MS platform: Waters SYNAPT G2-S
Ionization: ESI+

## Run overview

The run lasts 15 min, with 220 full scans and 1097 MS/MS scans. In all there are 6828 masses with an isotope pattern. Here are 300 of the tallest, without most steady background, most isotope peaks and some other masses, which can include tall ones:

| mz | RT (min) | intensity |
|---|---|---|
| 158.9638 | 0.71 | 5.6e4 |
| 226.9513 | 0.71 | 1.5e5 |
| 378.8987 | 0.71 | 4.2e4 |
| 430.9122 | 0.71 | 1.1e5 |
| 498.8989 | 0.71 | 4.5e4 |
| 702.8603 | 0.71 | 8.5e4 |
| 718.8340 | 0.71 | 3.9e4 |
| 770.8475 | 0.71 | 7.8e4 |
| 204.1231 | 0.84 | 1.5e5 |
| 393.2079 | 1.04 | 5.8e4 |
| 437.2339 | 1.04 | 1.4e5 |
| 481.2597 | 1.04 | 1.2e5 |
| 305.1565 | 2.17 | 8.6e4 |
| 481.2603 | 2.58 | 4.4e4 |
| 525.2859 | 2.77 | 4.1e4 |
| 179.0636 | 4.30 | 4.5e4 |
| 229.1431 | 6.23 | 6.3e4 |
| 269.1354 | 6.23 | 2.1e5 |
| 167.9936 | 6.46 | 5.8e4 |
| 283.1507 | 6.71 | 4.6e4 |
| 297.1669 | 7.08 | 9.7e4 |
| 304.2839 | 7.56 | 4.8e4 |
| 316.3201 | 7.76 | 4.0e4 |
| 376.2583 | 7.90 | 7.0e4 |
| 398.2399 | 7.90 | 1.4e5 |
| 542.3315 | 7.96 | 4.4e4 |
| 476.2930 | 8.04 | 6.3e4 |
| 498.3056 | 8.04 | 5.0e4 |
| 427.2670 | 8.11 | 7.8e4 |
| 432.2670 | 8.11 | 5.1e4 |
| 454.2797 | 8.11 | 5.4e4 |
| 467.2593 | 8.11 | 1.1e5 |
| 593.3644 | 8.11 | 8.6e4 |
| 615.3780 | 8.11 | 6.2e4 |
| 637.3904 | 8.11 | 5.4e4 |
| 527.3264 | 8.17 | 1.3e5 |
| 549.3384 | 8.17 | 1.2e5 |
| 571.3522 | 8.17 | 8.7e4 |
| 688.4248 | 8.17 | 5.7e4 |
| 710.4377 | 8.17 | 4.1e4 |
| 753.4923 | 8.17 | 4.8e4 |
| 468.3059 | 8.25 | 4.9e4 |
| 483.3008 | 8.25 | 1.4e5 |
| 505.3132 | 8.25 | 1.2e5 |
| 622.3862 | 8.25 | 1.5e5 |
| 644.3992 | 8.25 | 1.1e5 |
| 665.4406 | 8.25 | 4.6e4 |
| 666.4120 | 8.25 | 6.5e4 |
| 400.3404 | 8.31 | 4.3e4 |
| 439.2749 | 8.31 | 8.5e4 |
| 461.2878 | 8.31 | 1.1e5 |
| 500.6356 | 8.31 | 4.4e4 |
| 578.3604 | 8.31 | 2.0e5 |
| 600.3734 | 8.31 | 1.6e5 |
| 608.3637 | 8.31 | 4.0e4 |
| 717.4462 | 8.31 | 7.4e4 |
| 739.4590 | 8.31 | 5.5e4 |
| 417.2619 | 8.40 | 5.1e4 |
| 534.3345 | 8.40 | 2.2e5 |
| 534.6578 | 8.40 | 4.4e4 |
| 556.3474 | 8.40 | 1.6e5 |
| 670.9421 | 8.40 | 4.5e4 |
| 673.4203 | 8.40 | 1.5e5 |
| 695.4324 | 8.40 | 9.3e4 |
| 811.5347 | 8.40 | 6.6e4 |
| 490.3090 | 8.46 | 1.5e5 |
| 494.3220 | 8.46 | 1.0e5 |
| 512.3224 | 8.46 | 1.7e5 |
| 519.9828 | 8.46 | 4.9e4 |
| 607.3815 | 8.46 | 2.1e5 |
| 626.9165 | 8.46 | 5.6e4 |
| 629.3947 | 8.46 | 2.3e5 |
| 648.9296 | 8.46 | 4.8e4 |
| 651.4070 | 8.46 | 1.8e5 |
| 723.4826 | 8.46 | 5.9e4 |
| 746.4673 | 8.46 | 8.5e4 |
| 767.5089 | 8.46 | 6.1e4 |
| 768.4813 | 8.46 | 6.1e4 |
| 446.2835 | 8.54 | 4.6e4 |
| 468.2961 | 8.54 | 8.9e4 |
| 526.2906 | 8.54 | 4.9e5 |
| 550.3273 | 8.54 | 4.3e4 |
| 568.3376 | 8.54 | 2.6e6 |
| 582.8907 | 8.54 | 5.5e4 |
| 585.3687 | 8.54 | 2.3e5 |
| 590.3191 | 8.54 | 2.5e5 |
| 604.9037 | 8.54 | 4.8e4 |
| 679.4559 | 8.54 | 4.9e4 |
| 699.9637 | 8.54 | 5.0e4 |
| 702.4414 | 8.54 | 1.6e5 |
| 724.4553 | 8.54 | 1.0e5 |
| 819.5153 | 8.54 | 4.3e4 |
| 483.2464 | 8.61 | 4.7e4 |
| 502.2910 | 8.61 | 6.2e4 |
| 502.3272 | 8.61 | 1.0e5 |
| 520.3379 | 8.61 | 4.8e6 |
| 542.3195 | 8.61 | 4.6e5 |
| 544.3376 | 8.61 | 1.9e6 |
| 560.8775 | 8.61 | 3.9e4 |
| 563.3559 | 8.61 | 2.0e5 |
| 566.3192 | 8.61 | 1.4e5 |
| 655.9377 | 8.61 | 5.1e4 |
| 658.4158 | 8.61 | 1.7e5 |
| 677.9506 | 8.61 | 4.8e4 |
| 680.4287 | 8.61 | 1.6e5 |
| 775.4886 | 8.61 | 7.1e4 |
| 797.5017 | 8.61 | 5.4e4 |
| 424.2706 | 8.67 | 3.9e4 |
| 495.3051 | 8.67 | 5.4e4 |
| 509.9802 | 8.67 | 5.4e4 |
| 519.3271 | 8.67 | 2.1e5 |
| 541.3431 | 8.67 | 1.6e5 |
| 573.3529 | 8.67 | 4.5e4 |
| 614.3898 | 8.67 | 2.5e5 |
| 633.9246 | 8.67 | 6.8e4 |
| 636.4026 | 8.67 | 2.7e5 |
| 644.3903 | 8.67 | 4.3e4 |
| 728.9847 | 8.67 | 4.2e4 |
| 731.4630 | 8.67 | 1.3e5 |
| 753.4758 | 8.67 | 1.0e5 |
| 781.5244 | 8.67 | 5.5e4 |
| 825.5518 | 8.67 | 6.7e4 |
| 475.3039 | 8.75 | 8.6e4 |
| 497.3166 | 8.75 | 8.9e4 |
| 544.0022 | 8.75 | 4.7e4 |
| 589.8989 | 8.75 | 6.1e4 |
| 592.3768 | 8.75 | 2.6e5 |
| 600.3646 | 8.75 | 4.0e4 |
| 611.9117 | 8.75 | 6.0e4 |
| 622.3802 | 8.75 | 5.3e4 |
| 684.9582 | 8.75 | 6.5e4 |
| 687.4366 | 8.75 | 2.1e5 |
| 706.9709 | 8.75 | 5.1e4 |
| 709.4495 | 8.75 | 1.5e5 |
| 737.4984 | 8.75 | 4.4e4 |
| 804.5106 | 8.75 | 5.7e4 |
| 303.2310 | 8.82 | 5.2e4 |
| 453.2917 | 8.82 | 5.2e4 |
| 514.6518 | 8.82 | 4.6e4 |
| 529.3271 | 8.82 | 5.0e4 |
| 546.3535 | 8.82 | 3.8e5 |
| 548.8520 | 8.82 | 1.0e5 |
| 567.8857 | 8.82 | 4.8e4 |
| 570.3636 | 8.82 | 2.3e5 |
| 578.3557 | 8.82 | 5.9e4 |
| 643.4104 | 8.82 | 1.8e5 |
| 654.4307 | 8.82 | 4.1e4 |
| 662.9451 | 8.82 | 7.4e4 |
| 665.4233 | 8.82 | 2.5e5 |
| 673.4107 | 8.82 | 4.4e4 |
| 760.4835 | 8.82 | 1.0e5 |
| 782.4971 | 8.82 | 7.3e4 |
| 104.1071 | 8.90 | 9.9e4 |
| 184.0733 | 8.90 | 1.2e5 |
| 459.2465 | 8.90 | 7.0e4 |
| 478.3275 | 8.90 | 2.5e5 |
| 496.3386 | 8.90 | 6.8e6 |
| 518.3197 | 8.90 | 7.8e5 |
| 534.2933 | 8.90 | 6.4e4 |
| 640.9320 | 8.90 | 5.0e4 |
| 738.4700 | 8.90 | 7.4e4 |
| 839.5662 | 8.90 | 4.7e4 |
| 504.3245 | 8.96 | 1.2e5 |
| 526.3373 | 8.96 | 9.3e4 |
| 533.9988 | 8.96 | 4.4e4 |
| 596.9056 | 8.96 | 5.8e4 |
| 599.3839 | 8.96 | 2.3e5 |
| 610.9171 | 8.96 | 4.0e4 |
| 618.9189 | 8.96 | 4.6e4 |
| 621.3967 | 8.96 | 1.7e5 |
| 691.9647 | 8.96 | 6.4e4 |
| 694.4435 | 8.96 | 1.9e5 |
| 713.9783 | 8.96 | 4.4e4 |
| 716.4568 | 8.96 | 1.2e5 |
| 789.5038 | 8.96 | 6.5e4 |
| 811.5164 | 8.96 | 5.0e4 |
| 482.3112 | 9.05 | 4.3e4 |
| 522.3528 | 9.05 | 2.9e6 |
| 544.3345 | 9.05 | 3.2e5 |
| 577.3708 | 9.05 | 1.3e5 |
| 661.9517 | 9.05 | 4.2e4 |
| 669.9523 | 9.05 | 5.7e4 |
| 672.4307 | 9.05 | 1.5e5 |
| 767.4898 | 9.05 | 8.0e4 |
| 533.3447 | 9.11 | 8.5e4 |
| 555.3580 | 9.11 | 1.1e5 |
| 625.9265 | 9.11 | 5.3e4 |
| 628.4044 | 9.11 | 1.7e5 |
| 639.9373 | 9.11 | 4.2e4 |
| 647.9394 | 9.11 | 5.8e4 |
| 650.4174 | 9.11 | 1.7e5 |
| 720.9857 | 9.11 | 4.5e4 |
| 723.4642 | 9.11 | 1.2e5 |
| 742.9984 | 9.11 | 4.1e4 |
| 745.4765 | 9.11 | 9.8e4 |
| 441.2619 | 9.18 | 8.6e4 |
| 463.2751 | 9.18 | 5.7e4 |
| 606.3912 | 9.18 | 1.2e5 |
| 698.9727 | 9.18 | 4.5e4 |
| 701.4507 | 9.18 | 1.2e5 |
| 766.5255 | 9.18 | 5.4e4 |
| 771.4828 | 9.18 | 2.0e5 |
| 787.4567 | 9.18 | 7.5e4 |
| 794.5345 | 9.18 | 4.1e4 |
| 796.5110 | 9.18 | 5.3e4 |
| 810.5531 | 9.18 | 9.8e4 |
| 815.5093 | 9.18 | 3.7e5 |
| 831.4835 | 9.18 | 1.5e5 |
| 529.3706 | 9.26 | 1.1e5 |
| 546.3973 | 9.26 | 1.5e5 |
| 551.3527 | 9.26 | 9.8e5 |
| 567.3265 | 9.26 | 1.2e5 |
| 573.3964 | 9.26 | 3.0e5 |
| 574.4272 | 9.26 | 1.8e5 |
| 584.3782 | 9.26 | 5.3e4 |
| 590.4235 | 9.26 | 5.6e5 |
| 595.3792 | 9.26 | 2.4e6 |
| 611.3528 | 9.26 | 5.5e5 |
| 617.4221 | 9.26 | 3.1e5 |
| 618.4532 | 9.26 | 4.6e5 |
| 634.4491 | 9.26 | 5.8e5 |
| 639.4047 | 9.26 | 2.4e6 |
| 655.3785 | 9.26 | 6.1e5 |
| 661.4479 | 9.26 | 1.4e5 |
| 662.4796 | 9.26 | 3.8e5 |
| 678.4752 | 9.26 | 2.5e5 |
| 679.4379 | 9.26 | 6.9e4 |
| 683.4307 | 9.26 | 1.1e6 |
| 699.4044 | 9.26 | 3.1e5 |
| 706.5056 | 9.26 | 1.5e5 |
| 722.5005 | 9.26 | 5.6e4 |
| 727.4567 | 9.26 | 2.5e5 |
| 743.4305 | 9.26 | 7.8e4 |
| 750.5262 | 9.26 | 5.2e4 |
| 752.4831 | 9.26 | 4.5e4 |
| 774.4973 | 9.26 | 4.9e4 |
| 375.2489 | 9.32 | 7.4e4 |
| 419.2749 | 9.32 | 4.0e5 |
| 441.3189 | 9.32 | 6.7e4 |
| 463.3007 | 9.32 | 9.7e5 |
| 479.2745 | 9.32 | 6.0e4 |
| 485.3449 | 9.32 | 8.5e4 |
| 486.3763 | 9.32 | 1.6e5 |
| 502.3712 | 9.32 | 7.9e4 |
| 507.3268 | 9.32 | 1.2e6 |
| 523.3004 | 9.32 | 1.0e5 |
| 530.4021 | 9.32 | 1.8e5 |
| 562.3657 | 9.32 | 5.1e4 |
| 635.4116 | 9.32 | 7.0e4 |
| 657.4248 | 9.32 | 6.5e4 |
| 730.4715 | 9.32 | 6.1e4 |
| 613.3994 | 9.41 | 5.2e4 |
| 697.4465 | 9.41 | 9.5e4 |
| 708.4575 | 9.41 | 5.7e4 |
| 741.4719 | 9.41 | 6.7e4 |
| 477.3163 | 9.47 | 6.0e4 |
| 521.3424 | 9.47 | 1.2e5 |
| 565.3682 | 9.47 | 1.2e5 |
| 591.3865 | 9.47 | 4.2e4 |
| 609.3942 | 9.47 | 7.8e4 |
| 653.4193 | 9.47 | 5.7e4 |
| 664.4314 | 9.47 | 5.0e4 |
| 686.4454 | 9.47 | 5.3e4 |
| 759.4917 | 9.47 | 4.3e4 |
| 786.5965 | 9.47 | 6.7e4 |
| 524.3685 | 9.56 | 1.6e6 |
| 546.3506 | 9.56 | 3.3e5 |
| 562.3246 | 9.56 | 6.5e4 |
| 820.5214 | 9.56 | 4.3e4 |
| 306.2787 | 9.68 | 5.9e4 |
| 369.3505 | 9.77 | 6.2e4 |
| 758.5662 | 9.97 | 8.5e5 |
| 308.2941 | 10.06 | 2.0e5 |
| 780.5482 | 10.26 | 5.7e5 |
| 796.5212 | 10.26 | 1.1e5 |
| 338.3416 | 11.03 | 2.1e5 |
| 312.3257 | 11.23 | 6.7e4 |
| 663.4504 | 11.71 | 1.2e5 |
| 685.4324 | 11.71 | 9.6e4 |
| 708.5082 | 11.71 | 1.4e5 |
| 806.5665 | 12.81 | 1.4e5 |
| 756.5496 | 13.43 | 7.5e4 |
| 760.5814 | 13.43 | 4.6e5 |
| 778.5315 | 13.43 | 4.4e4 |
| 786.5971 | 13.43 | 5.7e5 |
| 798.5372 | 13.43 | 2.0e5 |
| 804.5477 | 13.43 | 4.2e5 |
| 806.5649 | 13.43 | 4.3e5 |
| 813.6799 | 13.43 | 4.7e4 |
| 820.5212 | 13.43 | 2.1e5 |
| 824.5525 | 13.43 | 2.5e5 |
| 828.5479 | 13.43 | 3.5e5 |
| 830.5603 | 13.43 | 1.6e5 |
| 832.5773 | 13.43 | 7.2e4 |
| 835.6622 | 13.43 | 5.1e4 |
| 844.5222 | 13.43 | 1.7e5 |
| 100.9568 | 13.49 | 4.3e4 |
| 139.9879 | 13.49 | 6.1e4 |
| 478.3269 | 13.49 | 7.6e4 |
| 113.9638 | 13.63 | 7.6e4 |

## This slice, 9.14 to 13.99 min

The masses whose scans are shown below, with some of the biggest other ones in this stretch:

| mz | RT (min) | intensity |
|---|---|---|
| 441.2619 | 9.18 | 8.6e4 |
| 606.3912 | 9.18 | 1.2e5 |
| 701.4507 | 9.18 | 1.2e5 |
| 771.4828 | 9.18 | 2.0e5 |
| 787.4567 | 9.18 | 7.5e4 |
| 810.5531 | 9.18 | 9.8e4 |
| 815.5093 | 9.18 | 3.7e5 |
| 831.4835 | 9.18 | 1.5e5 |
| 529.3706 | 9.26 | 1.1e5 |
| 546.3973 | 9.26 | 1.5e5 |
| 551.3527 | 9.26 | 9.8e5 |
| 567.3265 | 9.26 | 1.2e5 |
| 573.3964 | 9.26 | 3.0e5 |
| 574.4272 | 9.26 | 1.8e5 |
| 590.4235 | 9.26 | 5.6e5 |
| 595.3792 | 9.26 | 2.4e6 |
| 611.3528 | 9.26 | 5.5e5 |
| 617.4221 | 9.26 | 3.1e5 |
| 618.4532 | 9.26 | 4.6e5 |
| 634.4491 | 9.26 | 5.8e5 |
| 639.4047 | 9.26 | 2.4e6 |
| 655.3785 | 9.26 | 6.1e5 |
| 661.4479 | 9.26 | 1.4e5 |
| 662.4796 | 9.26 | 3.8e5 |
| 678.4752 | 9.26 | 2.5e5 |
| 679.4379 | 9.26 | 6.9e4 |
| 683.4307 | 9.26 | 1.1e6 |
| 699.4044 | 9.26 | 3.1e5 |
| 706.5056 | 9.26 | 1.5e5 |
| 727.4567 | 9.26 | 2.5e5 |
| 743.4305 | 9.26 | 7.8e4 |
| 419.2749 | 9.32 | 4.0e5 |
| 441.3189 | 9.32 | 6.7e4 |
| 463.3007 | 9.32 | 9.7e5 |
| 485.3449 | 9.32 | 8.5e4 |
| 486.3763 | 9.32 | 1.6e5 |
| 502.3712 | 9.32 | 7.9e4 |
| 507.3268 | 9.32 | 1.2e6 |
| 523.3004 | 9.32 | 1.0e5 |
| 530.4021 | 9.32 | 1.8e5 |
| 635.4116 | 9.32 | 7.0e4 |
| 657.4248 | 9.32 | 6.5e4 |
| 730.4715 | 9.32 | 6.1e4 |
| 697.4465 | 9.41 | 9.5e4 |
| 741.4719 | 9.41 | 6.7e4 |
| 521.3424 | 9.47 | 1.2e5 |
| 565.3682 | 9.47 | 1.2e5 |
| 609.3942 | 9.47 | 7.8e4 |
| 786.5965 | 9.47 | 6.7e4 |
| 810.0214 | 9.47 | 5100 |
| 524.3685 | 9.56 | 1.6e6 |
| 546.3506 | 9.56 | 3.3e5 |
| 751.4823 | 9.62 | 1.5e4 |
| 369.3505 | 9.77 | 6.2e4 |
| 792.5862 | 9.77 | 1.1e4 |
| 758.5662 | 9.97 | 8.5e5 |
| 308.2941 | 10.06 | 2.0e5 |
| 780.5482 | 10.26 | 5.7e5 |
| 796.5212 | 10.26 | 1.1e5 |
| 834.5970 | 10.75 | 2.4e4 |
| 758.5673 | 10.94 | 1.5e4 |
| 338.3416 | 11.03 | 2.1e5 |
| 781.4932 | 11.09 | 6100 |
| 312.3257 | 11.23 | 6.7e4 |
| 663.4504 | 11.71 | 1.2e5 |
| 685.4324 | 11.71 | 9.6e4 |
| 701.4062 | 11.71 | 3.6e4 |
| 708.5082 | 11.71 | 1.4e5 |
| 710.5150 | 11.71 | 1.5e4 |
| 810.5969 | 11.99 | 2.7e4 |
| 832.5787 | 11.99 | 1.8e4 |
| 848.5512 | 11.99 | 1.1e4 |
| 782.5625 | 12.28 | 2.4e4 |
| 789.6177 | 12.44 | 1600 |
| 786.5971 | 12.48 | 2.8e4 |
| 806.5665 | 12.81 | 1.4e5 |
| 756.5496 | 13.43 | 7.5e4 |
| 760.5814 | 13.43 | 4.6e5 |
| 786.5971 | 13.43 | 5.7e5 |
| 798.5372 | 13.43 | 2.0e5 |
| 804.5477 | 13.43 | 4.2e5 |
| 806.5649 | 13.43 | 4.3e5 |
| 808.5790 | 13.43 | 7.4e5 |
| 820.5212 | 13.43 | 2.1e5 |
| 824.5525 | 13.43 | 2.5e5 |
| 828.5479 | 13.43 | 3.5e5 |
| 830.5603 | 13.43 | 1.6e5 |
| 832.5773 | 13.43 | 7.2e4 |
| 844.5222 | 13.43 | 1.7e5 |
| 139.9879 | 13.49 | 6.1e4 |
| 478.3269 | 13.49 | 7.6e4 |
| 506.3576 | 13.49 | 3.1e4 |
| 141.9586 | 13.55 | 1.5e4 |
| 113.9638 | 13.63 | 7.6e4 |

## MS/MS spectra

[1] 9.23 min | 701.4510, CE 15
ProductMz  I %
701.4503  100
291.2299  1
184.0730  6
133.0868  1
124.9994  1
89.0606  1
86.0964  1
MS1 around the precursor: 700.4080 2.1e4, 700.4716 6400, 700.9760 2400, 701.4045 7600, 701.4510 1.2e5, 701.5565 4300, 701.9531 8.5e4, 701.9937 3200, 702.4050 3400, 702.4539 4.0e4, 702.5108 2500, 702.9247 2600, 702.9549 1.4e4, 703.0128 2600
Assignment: No formula scored well. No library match. The spectrum may be mixed.

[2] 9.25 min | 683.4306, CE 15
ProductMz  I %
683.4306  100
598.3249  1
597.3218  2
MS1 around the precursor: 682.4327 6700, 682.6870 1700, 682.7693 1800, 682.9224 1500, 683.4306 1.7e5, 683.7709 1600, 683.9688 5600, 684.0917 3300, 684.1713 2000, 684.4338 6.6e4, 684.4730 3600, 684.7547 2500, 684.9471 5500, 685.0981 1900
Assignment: Tentatively CCCCCCCCCc1ccc(OCCOCCOCCOCCOCCOCCOCCOCCOCCOCCO)cc1 (C35H64O11, [M+Na]+). Another ion of the same compound would help confirm this. Confidence 0.62.
Peak formulas, by exact mass:
- 597.3218 = C29H50NaO11+ (C6H14 lost)
- 683.4306 = precursor

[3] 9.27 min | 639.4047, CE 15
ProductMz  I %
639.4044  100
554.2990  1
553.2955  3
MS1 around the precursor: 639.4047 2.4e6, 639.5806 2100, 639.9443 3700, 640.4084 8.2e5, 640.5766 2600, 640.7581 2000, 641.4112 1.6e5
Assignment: Best ion formula, uncertain: C33H60NaO10+. A better scan would help confirm this. Confidence 0.70.
Peak formulas, by exact mass:
- 553.2955 = C27H46NaO10+ (C6H14 lost)
- 639.4044 = precursor

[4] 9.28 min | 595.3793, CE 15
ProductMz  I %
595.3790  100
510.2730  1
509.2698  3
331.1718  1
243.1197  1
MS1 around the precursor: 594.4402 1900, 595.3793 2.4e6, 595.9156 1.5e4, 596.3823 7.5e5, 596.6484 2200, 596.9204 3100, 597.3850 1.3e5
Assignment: Best ion formula, uncertain: C31H56NaO9+. Confidence 0.52.
Peak formulas, by exact mass:
- 243.1197 = C10H20NaO5+
- 331.1718 = C14H28NaO7+
- 509.2698 = C25H42NaO9+ (C6H14 lost)
- 595.3790 = precursor
Possible structures for C31H56O9 [M+Na]+ (probability):
- CCCCCCC(C)(C)c1ccc(OCCOCCOCCOCCOCCOCCOCCOCCO)cc1, p=0.06
- COCCOCCOCCOCCOCCOCCOCCOCCOc1ccc(C(C)(C)CC(C)(C)C)cc1 (in silico), p=0.04
- something else, p=0.90

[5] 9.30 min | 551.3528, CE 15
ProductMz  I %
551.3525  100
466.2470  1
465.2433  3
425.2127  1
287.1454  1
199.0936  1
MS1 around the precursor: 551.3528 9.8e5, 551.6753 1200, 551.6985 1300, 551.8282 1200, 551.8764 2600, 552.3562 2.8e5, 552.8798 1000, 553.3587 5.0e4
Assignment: Best ion formula, uncertain: C29H52NaO8+. Confidence 0.55.
Peak formulas, by exact mass:
- 199.0936 = C8H16NaO4+
- 425.2127 = C20H34NaO8+
- 465.2433 = C23H38NaO8+ (C6H14 lost)
- 551.3525 = precursor

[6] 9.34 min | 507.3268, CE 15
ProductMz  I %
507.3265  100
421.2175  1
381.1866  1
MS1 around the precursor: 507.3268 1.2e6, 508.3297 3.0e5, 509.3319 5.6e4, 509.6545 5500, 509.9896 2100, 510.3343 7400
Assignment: Ion C27H48NaO7+, likely [M+Na]+ of C27H48O7; structure open. A better scan would help confirm this. Confidence 0.78.
Peak formulas, by exact mass:
- 381.1866 = C18H30NaO7+
- 421.2175 = C21H34NaO7+ (C6H14 lost)
- 507.3265 = precursor
Possible structures for C27H48O7 [M+Na]+ (probability):
- CCCCCCC(C)(C)c1ccc(OCCOCCOCCOCCOCCOCCO)cc1, p=0.13
- CCC(C)(CC(C)(C)C)c1ccc(OCCOCCOCCOCCOCCOCCO)cc1 (in silico), p=0.03
- something else, p=0.84

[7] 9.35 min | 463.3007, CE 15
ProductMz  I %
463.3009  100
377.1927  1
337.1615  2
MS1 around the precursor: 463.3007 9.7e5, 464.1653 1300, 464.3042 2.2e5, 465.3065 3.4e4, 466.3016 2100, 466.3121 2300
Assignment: Best ion formula, uncertain: C25H44NaO6+. Confidence 0.73.
Peak formulas, by exact mass:
- 337.1615 = C16H26NaO6+
- 377.1927 = C19H30NaO6+ (C6H14 lost)
- 463.3009 = precursor

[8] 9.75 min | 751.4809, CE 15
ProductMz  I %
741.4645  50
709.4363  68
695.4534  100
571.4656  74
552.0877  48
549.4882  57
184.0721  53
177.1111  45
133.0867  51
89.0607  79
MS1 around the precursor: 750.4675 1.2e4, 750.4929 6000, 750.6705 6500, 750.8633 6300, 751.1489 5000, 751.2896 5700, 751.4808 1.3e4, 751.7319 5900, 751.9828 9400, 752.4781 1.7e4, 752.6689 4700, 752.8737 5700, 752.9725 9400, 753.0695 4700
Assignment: Likely multiply charged ion. Another ion of the same compound would help confirm this. Confidence 0.90. The spectrum may be mixed.

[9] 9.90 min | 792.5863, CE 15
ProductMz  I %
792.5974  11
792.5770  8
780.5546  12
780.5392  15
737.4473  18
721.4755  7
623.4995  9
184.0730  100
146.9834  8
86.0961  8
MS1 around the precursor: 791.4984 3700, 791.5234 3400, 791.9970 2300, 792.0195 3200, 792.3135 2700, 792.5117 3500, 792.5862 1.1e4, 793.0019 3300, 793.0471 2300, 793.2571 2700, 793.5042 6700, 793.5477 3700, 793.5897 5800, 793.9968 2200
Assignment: Ion C46H83NO7P+, likely [M+H]+ of C46H82NO7P; structure open. Confidence 0.79. The spectrum may be mixed.
Peak formulas, by exact mass:
- 86.0961 = C5H12N+
- 146.9834 = C4H4O4P+
- 184.0730 = C5H15NO4P+
- 623.4995 = C34H72O7P+
- 792.5974 = precursor

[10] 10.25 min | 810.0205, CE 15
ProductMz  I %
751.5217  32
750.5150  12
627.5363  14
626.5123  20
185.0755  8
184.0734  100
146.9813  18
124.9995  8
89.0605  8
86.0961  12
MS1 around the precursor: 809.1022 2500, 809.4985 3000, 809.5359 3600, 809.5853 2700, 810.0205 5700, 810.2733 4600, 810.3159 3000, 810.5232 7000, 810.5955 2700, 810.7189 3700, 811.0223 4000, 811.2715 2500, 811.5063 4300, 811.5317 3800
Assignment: No formula scored well. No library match. The spectrum may be mixed.

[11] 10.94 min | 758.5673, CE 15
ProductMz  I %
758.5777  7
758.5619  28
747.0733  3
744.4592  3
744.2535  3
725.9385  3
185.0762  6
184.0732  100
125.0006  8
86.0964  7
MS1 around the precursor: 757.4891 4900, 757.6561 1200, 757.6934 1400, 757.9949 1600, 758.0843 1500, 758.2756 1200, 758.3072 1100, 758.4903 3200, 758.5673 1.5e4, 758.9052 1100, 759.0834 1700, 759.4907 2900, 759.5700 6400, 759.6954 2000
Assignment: Ion C42H81NO8P+, likely [M+H]+ of C42H80NO8P; structure open. A better scan would help confirm this. Confidence 0.81. The spectrum may be mixed.
Peak formulas, by exact mass:
- 86.0964 = C5H12N+
- 125.0006 = C2H6O4P+
- 184.0732 = C5H15NO4P+
- 758.5619 = precursor
- 758.5777 = precursor

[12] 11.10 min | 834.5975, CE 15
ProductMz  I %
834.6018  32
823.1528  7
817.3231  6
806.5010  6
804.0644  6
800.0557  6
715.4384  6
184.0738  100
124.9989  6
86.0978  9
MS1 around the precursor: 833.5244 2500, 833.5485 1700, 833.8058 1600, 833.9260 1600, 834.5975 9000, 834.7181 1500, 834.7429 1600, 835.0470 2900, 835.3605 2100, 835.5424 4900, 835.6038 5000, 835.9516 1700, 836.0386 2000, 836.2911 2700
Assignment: Ion C48H85NO8P+, likely [M+H]+ of C48H84NO8P; structure open. Confidence 0.82. The spectrum may be mixed.
Peak formulas, by exact mass:
- 124.9989 = C2H6O4P+
- 184.0738 = C5H15NO4P+
- 834.6018 = precursor

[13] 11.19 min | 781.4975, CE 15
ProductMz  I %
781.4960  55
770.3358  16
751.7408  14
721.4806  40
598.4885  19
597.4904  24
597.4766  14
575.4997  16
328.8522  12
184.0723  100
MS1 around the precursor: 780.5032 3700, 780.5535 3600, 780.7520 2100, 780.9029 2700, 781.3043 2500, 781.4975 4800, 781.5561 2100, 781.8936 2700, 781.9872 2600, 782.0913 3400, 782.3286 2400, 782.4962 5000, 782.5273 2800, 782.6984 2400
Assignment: Precursor loses C2H4O2 to 721.4806. No formula scored well. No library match. The spectrum may be mixed.

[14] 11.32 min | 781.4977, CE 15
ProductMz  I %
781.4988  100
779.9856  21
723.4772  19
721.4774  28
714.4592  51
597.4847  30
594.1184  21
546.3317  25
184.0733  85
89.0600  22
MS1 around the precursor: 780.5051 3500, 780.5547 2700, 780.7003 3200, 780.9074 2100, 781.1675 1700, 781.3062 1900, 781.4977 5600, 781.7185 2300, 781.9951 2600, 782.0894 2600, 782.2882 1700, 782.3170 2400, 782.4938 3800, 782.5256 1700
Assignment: Precursor loses C2H4O2 to 721.4774. No formula scored well. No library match. The spectrum may be mixed.

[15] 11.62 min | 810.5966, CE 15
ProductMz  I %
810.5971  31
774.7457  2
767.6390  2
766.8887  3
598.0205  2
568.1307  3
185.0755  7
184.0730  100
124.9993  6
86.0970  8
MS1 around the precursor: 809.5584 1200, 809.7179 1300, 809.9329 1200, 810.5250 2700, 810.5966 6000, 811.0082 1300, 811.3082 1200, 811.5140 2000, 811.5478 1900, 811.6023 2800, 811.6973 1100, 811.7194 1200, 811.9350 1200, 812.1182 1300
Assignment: [M+H]+ of PC 38:4, C46H84NO8P. A better scan would help confirm this. Confidence 0.93. The spectrum may be mixed.
Peak formulas, by exact mass:
- 86.0970 = C5H12N+
- 124.9993 = C2H6O4P+
- 184.0730 = C5H15NO4P+
- 810.5971 = precursor

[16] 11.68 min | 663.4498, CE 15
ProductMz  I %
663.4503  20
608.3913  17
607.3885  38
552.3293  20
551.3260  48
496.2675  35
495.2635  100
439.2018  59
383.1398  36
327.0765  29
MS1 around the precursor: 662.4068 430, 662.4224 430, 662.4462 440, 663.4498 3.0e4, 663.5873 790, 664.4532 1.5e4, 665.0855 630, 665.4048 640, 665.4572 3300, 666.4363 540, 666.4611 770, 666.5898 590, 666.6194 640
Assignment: Neutral formula C42H63O4P ([M+H]+); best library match Tris(2,4-di-tert-butylphenyl)phosphate, SMILES CC(C)(C)c1ccc(OP(=O)(Oc2ccc(C(C)(C)C)cc2C(C)(C)C)Oc2ccc(C(C)(C)C)cc2C(C)(C)C)c(C(C)(C)C)c1.
Peak formulas, by exact mass:
- 327.0765 = C18H16O4P+
- 383.1398 = C22H24O4P+
- 439.2018 = C26H32O4P+
- 495.2635 = C30H40O4P+
- 551.3260 = C34H48O4P+
- 607.3885 = C38H56O4P+ (C4H8 lost)
- 663.4503 = precursor

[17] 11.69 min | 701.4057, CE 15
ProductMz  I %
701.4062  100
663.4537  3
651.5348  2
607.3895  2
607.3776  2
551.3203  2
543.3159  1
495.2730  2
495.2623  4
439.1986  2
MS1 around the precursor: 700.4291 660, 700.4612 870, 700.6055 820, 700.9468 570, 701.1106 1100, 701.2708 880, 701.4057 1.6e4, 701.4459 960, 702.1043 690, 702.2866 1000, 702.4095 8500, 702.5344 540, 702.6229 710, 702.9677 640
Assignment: Elutes with scan 16, and the two masses fit one molecule, C42H63O4P, as [M+H]+ there and [M+K]+ here. So this ion is probably C42H63KO4P+.

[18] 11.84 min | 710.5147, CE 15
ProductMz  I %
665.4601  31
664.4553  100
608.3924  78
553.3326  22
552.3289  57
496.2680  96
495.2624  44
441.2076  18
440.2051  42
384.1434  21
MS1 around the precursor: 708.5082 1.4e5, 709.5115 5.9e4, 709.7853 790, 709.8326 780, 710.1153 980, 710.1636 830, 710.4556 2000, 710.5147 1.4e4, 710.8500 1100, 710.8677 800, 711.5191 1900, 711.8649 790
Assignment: Tentative formulas, best first: C38H73NNaO9+ 0.08. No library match. The spectrum may be mixed.

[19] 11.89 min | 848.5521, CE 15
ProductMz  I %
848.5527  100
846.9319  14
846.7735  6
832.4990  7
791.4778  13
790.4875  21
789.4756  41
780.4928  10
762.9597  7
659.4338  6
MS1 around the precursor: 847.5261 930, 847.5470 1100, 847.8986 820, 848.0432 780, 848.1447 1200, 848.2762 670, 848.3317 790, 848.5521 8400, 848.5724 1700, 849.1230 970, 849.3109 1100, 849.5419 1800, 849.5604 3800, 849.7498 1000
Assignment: Composition C46H84KNO8P+; not identified further. Another ion of the same compound would help confirm this. The spectrum may be mixed.

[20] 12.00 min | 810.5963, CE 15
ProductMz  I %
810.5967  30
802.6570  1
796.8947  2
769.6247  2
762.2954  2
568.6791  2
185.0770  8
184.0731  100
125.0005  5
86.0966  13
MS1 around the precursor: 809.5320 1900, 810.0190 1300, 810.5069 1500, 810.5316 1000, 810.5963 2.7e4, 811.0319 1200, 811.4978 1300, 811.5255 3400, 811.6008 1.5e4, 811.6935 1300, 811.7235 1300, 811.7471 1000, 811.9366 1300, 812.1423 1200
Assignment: [M+H]+ of PC 38:4, C46H84NO8P. A better scan would help confirm this. Confidence 0.91. The spectrum may be mixed.
Peak formulas, by exact mass:
- 86.0966 = C5H12N+
- 125.0005 = C2H6O4P+
- 184.0731 = C5H15NO4P+
- 810.5967 = precursor

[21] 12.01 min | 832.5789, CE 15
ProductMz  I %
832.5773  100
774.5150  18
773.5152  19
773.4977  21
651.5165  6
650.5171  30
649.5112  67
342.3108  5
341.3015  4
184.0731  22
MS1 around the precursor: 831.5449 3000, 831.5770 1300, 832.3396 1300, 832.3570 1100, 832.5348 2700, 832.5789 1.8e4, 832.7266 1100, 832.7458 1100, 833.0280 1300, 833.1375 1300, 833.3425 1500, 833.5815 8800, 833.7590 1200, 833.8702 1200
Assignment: This mass peaks at the same time as that of scan 15, and the two masses fit one molecule, C46H84NO8P, as [M+H]+ there and [M+Na]+ here. Likely the lipid PC 38:4 (C46H84NO8P, [M+Na]+). Confidence 0.74. The spectrum may be mixed.
Peak formulas, by exact mass:
- 773.5152 = C43H75NaO8P+ (C3H9N lost)
- 774.5150 = C43H76NaO8P+•
- 832.5773 = precursor

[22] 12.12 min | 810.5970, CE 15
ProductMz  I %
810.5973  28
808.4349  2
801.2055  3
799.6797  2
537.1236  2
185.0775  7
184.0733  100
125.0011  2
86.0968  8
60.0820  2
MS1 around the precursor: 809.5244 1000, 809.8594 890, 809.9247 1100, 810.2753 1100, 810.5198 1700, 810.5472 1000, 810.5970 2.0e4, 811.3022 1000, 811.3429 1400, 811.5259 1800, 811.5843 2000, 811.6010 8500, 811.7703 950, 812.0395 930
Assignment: Ion C46H85NO8P+, likely [M+H]+ of C46H84NO8P; structure open. Confidence 0.90. Likely class: Glycerophospholipids. A better scan would help confirm this. The spectrum may be mixed.
Peak formulas, by exact mass:
- 86.0968 = C5H12N+
- 184.0733 = C5H15NO4P+
- 810.5973 = precursor

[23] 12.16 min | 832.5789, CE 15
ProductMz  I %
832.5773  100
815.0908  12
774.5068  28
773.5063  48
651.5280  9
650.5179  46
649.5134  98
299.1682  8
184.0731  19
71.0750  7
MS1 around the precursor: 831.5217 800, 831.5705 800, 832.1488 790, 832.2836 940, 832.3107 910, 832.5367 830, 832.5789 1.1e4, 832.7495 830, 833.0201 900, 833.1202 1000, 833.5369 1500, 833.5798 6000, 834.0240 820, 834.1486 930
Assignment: This mass peaks at the same time as that of scan 15, and the two masses fit one molecule, C46H84NO8P, as [M+H]+ there and [M+Na]+ here. That would make the ion C46H84NNaO8P+.
Peak formulas, by exact mass:
- 773.5063 = C43H75NaO8P+ (C3H9N lost)
- 774.5068 = C42H74NNaO8P+ (C4H10 lost)
- 832.5773 = precursor

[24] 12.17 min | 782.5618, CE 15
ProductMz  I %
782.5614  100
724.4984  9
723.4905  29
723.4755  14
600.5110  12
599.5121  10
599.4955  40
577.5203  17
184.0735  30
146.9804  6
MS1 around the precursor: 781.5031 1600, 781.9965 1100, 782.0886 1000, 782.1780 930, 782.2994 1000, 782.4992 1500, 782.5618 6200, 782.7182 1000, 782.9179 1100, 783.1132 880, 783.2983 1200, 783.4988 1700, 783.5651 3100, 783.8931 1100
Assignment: Precursor loses C3H9N to 723.4905. No formula scored well. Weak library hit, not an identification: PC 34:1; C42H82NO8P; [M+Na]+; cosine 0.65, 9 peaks. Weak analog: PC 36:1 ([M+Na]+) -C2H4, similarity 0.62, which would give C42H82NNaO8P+. The spectrum may be mixed.

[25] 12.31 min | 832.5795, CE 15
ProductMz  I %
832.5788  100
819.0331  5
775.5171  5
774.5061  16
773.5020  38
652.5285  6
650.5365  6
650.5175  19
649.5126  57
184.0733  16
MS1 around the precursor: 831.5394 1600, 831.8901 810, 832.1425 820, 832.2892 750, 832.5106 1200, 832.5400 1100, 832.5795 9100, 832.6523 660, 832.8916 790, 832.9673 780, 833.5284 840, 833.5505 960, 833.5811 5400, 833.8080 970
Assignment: This mass peaks at the same time as that of scan 15, and the two masses fit one molecule, C46H84NO8P, as [M+H]+ there and [M+Na]+ here. A weak lead: PC 38:4, C46H84NO8P, [M+Na]+. Confidence 0.66. The spectrum may be mixed.

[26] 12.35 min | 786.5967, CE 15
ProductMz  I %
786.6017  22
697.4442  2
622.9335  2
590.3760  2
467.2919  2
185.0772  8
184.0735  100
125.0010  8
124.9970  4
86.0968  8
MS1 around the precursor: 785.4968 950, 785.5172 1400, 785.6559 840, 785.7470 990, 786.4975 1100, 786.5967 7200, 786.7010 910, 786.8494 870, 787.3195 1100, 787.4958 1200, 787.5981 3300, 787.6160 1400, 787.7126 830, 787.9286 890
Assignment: Composition C44H85NO8P+; not identified further. A better scan would help confirm this. Confidence 0.98. The spectrum may be mixed.
Peak formulas, by exact mass:
- 86.0968 = C5H12N+
- 125.0010 = C2H6O4P+
- 184.0735 = C5H15NO4P+
- 786.6017 = precursor

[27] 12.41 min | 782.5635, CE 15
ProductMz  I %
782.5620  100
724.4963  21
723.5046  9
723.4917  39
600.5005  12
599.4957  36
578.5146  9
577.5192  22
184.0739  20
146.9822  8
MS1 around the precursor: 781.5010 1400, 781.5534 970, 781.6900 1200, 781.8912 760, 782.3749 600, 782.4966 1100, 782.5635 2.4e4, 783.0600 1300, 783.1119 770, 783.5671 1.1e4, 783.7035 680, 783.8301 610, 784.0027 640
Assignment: Ion C42H82NNaO8P+, likely [M+Na]+ of C42H82NO8P; structure open. Confidence 0.76. Likely class: Glycerophospholipids.
Peak formulas, by exact mass:
- 146.9822 = C2H5NaO4P+
- 723.4917 = C39H73NaO8P+ (C3H9N lost)
- 782.5620 = precursor

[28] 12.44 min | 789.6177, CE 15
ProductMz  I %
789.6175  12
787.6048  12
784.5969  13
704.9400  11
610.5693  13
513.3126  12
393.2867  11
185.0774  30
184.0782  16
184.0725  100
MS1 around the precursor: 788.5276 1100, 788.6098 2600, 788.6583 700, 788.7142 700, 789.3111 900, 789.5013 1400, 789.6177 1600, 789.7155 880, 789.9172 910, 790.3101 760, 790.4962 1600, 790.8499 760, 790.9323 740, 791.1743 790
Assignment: [M+H]+ of PC 36:1, C44H86NO8P. The selected precursor is its M+1 isotope peak. Confidence 0.91. The spectrum may be mixed.

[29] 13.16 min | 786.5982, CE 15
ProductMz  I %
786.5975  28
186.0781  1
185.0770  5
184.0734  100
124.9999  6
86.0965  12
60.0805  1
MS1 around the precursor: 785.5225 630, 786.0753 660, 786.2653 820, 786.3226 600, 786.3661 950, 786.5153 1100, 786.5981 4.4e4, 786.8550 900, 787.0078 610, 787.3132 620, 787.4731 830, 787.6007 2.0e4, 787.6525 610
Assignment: Lipid: PC 36:2 (C44H84NO8P, [M+H]+). Sum composition; the individual chains are not resolved.
Peak formulas, by exact mass:
- 86.0965 = C5H12N+
- 124.9999 = C2H6O4P+
- 184.0734 = C5H15NO4P+
- 786.5975 = precursor

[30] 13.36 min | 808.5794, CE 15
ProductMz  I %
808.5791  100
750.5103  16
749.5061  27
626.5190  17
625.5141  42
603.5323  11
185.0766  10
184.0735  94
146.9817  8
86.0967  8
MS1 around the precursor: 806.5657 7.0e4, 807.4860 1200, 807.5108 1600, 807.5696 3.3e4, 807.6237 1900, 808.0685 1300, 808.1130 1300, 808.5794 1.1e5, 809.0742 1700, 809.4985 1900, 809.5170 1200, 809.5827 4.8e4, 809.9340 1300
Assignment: This mass peaks at the same time as that of scan 29, and the two masses fit one molecule, C44H84NO8P, as [M+H]+ there and [M+Na]+ here. Going by this scan only: Best ion formula, uncertain: C46H81NO8P+. The selected precursor is its M+2 isotope peak. Confidence 0.51.

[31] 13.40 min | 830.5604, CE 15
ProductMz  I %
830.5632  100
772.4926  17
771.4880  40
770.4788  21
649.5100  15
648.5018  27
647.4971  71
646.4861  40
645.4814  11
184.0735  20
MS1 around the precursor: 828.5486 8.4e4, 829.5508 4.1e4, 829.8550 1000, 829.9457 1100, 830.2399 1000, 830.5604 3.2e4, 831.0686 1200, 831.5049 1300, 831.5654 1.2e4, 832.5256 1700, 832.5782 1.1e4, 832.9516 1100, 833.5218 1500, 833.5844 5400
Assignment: This mass peaks at the same time as that of scan 29, and the two masses fit one molecule, C44H84NO8P, as [M+H]+ there and [M+2Na-H]+ here. Going by this scan only: Likely the lipid PC 38:6 (C46H80NO8P, [M+Na]+). The selected precursor is its M+2 isotope peak. Confidence 0.81.

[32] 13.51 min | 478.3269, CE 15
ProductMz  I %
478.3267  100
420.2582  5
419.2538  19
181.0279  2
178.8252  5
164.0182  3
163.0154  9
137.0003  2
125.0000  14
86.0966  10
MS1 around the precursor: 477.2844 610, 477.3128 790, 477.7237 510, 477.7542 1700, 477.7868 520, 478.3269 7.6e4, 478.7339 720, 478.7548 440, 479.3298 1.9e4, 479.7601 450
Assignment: A weak lead: LPC 16:0, C24H50NO7P, [M+H-H2O]+. Confidence 0.58.
Peak formulas, by exact mass:
- 86.0966 = C5H12N+
- 125.0000 = C2H6O4P+
- 137.0003 = C3H6O4P+
- 163.0154 = C5H8O4P+
- 419.2538 = C21H40O6P+ (C3H9N lost)
- 478.3267 = precursor

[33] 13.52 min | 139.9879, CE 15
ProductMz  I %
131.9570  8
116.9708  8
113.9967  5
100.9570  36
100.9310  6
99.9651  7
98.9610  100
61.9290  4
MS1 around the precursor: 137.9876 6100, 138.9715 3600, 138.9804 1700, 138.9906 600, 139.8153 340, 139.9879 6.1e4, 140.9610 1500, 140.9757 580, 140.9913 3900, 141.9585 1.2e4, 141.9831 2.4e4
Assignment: Likely inorganic or metal-containing ion. Confidence 0.80.

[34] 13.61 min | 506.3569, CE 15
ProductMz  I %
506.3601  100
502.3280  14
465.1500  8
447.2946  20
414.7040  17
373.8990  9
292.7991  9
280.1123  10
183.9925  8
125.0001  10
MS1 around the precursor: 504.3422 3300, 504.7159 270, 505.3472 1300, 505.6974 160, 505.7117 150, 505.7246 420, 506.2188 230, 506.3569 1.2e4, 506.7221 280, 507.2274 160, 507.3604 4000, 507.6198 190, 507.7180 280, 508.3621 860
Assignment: Best ion formula, uncertain: C26H53NO6P+. A better scan would help confirm this.

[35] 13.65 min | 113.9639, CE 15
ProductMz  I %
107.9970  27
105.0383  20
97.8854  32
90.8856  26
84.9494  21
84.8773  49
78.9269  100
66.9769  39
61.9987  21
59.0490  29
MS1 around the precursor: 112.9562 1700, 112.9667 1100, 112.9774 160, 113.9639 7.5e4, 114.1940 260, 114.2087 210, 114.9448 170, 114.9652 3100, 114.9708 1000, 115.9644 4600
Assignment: Precursor loses H2O + NH3 to 78.9269. No formula scored well. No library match.

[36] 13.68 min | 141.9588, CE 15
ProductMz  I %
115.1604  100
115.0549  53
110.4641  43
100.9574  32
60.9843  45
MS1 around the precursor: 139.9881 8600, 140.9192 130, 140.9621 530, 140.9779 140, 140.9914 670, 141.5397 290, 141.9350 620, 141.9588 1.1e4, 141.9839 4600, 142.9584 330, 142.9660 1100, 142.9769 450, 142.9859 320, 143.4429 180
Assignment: Likely inorganic or metal-containing ion. A better scan would help confirm this. Confidence 0.72.

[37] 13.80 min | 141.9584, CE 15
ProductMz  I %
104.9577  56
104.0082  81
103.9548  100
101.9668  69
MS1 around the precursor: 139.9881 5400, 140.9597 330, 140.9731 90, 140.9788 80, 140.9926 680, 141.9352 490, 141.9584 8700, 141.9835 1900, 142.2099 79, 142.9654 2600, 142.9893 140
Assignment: Likely inorganic or metal-containing ion. A better scan would help confirm this. Confidence 0.78.

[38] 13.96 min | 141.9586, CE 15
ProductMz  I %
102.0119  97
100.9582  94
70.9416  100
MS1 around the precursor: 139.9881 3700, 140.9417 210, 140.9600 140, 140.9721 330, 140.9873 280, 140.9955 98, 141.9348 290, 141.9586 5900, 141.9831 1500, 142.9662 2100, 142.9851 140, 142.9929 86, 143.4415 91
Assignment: Likely inorganic or metal-containing ion. A better scan would help confirm this. Confidence 0.77.

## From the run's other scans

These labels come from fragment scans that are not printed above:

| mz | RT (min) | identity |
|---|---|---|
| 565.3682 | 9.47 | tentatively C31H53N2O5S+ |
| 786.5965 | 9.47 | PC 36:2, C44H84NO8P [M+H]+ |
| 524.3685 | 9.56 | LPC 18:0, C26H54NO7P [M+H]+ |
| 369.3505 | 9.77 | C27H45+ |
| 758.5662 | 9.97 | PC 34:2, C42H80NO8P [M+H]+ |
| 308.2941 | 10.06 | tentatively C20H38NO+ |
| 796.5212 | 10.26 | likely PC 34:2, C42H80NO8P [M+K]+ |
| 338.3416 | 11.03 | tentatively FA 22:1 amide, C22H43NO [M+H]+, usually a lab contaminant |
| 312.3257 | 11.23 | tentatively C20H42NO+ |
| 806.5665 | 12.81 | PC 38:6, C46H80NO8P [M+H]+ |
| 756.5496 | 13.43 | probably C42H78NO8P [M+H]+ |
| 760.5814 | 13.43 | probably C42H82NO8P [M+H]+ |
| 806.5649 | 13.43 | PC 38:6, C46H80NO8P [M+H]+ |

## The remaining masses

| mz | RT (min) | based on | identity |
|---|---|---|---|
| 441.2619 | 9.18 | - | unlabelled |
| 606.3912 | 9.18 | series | probably an ethoxylated polymer, in a series with steps of C2H4O |
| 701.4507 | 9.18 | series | probably an ethoxylated polymer, in a series with steps of C2H4O |
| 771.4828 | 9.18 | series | probably an ethoxylated polymer, in a series with steps of C2H4O |
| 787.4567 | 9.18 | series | probably an ethoxylated polymer, in a series with steps of C2H4O |
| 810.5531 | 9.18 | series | probably an ethoxylated polymer, in a series with steps of C2H4O |
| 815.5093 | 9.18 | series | probably an ethoxylated polymer, in a series with steps of C2H4O |
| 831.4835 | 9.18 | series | probably an ethoxylated polymer, in a series with steps of C2H4O |
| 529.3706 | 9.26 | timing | probably [M+H]+ of the molecule that gives 551.3527 (tentatively C29H52O8), in a PEG-type series, so probably a contaminant |
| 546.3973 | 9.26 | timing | probably [M+NH4]+ of the molecule that gives 551.3527 (tentatively C29H52O8), in a PEG-type series, so probably a contaminant |
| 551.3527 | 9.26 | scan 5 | tentatively C29H52NaO8+, which with 529.3706, 546.3973 and 567.3265 fits [M+Na]+ of C29H52O8, in a PEG-type series, so probably a contaminant |
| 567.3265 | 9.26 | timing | probably [M+K]+ of the molecule that gives 551.3527 (tentatively C29H52O8), in a PEG-type series, so probably a contaminant |
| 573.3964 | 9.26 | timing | probably [M+H]+ of the molecule that gives 595.3792 (tentatively C31H56O9), in a PEG-type series, so probably a contaminant |
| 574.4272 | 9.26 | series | probably an ethoxylated polymer, in a series with steps of C2H4O |
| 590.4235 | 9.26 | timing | probably [M+NH4]+ of the molecule that gives 595.3792 (tentatively C31H56O9), in a PEG-type series, so probably a contaminant |
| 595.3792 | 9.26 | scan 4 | tentatively C31H56NaO9+, which with 573.3964, 590.4235 and 611.3528 fits [M+Na]+ of C31H56O9, in a PEG-type series, so probably a contaminant |
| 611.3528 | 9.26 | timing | probably [M+K]+ of the molecule that gives 595.3792 (tentatively C31H56O9), in a PEG-type series, so probably a contaminant |
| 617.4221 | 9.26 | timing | probably [M+H]+ of the molecule that gives 639.4047 (tentatively C33H60O10), in a PEG-type series, so probably a contaminant |
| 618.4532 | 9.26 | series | probably an ethoxylated polymer, in a series with steps of C2H4O |
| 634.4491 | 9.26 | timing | probably [M+NH4]+ of the molecule that gives 639.4047 (tentatively C33H60O10), in a PEG-type series, so probably a contaminant |
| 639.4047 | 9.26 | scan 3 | tentatively C33H60NaO10+, which with 617.4221, 634.4491 and 655.3785 fits [M+Na]+ of C33H60O10, in a PEG-type series, so probably a contaminant |
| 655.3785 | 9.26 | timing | probably [M+K]+ of the molecule that gives 639.4047 (tentatively C33H60O10), in a PEG-type series, so probably a contaminant |
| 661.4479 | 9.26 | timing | probably [M+H]+ of the molecule that gives 683.4307 (C35H64O11), usually a lab contaminant |
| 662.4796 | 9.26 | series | probably an ethoxylated polymer, in a series with steps of C2H4O |
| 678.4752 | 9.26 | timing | probably [M+NH4]+ of the molecule that gives 683.4307 (C35H64O11), usually a lab contaminant |
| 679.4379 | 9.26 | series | probably an ethoxylated polymer, in a series with steps of C2H4O |
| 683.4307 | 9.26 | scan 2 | tentatively CCCCCCCCCc1ccc(OCCOCCOCCOCCOCCOCCOCCOCCOCCOCCO)cc1, C35H64O11 [M+Na]+, usually a lab contaminant |
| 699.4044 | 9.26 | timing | probably [M+K]+ of the molecule that gives 683.4307 (C35H64O11), usually a lab contaminant |
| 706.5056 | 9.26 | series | probably an ethoxylated polymer, in a series with steps of C2H4O |
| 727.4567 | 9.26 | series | probably an ethoxylated polymer, in a series with steps of C2H4O |
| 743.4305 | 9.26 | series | probably an ethoxylated polymer, in a series with steps of C2H4O |
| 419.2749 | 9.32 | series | probably an ethoxylated polymer, in a series with steps of C2H4O |
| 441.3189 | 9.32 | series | probably an ethoxylated polymer, in a series with steps of C2H4O |
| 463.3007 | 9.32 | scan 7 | tentatively C25H44NaO6+, in a PEG-type series, so probably a contaminant |
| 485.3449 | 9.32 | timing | probably [M+H]+ of the molecule that gives 507.3268 (C27H48O7), in a PEG-type series, so probably a contaminant |
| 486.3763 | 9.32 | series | probably an ethoxylated polymer, in a series with steps of C2H4O |
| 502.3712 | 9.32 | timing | probably [M+NH4]+ of the molecule that gives 507.3268 (C27H48O7), in a PEG-type series, so probably a contaminant |
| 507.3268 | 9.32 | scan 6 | probably C27H48O7 [M+Na]+, in a PEG-type series, so probably a contaminant |
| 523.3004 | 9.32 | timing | probably [M+K]+ of the molecule that gives 507.3268 (C27H48O7), in a PEG-type series, so probably a contaminant |
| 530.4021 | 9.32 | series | probably an ethoxylated polymer, in a series with steps of C2H4O |
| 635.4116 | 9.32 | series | probably an ethoxylated polymer, in a series with steps of C2H4O |
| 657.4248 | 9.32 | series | probably an ethoxylated polymer, in a series with steps of C2H4O |
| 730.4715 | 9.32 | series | probably an ethoxylated polymer, in a series with steps of C2H4O |
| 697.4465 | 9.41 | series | probably an ethoxylated polymer, in a series with steps of C2H4O |
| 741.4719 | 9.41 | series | probably an ethoxylated polymer, in a series with steps of C2H4O |
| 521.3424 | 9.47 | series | probably an ethoxylated polymer, in a series with steps of C2H4O |
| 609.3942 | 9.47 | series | probably an ethoxylated polymer, in a series with steps of C2H4O |
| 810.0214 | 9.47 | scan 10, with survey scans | probably an isotope peak of 809.3583 |
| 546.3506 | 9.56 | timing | probably [M+Na]+ of the molecule that gives 524.3685 (LPC 18:0) |
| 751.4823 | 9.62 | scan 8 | probably a multiply charged ion |
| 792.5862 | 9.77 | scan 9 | probably C46H82NO7P [M+H]+ (the spectrum may be mixed) |
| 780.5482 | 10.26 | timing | probably [M+Na]+ of the molecule that gives 796.5212 (likely PC 34:2) |
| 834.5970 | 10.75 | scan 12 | probably C48H84NO8P [M+H]+ (the spectrum may be mixed) |
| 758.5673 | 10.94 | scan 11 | probably C42H80NO8P [M+H]+ (the spectrum may be mixed) |
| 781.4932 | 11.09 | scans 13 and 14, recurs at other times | unlabelled (perhaps background, or a peak's tail) |
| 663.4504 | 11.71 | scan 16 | putatively Tris(2,4-di-tert-butylphenyl)phosphate, C42H63O4P [M+H]+, usually a lab contaminant |
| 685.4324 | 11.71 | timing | probably [M+Na]+ of the molecule that gives 663.4504 (putatively Tris(2,4-di-tert-butylphenyl)phosphate), usually a lab contaminant |
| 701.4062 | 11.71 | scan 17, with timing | probably [M+K]+ of the molecule that gives 663.4504 (putatively Tris(2,4-di-tert-butylphenyl)phosphate), usually a lab contaminant |
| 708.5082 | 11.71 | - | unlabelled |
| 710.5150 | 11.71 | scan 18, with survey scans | probably an isotope peak of 708.5082 |
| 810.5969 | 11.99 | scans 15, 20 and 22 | likely PC 38:4, C46H84NO8P [M+H]+ (the spectrum may be mixed) |
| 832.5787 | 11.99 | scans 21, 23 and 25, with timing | probably [M+Na]+ of the molecule that gives 810.5969 (likely PC 38:4) |
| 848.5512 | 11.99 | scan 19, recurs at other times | probably C46H84KNO8P+ (the spectrum may be mixed) (perhaps background, or a peak's tail) |
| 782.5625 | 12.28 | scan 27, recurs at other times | probably C42H82NO8P [M+Na]+ (perhaps background, or a peak's tail) |
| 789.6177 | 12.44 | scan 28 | perhaps an isotope peak of C44H87NO8P+ |
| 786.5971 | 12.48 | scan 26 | probably C44H85NO8P+ (the spectrum may be mixed) |
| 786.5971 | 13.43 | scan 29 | PC 36:2, C44H84NO8P [M+H]+ |
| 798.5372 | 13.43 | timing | probably [M+K]+ of the molecule that gives 760.5814 (C42H82NO8P) |
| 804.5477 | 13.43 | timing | probably [M+2Na-H]+ of the molecule that gives 760.5814 (C42H82NO8P) |
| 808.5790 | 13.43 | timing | probably [M+Na]+ of the molecule that gives 786.5971 (PC 36:2) |
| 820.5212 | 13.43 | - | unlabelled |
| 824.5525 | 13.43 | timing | probably [M+K]+ of the molecule that gives 786.5971 (PC 36:2) |
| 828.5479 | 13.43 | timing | probably [M+Na]+ of the molecule that gives 806.5649 (PC 38:6) |
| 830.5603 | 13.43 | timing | probably [M+2Na-H]+ of the molecule that gives 786.5971 (PC 36:2) |
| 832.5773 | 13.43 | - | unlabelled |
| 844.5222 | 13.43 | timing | probably [M+K]+ of the molecule that gives 806.5649 (PC 38:6) |
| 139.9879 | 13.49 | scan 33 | probably an inorganic or metal-containing ion |
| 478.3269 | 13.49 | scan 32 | tentatively LPC 16:0, C24H50NO7P [M+H-H2O]+ |
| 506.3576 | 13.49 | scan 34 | tentatively C26H53NO6P+ |
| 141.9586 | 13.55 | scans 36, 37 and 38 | probably an inorganic or metal-containing ion |
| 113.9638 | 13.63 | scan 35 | unlabelled |

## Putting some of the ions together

- At 9.26 min, 4 masses probably come from one molecule, tentatively CCCCCCCCCc1ccc(OCCOCCOCCOCCOCCOCCOCCOCCOCCOCCO)cc1 (C35H64O11), usually a lab contaminant: 683.4307 [M+Na]+, 661.4479 [M+H]+, 678.4752 [M+NH4]+ and 699.4044 [M+K]+.
- At 9.26 min, 4 masses probably come from one molecule, C33H60O10, in a PEG-type series, so probably a contaminant: 639.4047 [M+Na]+, 617.4221 [M+H]+, 634.4491 [M+NH4]+ and 655.3785 [M+K]+.
- At 9.26 min, 4 masses probably come from one molecule, C31H56O9, in a PEG-type series, so probably a contaminant: 595.3792 [M+Na]+, 573.3964 [M+H]+, 590.4235 [M+NH4]+ and 611.3528 [M+K]+.
- At 9.26 min, 4 masses probably come from one molecule, C29H52O8, in a PEG-type series, so probably a contaminant: 551.3527 [M+Na]+, 529.3706 [M+H]+, 546.3973 [M+NH4]+ and 567.3265 [M+K]+.
- At 9.32 min, 4 masses probably come from one molecule, C27H48O7, in a PEG-type series, so probably a contaminant: 507.3268 [M+Na]+, 485.3449 [M+H]+, 502.3712 [M+NH4]+ and 523.3004 [M+K]+.
- At 9.56 min, 2 masses probably come from one molecule, LPC 18:0 (C26H54NO7P): 524.3685 [M+H]+ and 546.3506 [M+Na]+.
- At 10.26 min, 2 masses probably come from one molecule, likely PC 34:2 (C42H80NO8P): 796.5212 [M+K]+ and 780.5482 [M+Na]+.
- At 11.71 min, 3 masses probably come from one molecule, putatively Tris(2,4-di-tert-butylphenyl)phosphate (C42H63O4P), usually a lab contaminant: 663.4504 [M+H]+, 685.4324 [M+Na]+ and 701.4062 [M+K]+.
- At 11.99 min, 2 masses probably come from one molecule, likely PC 38:4 (C46H84NO8P): 810.5969 [M+H]+ and 832.5787 [M+Na]+.
- At 13.43 min, 4 masses probably come from one molecule, PC 36:2 (C44H84NO8P): 786.5971 [M+H]+, 808.5790 [M+Na]+, 824.5525 [M+K]+ and 830.5603 [M+2Na-H]+.
- At 13.43 min, 3 masses probably come from one molecule, PC 38:6 (C46H80NO8P): 806.5649 [M+H]+, 828.5479 [M+Na]+ and 844.5222 [M+K]+.
- At 13.43 min, 3 masses probably come from one molecule, C42H82NO8P: 760.5814 [M+H]+, 798.5372 [M+K]+ and 804.5477 [M+2Na-H]+.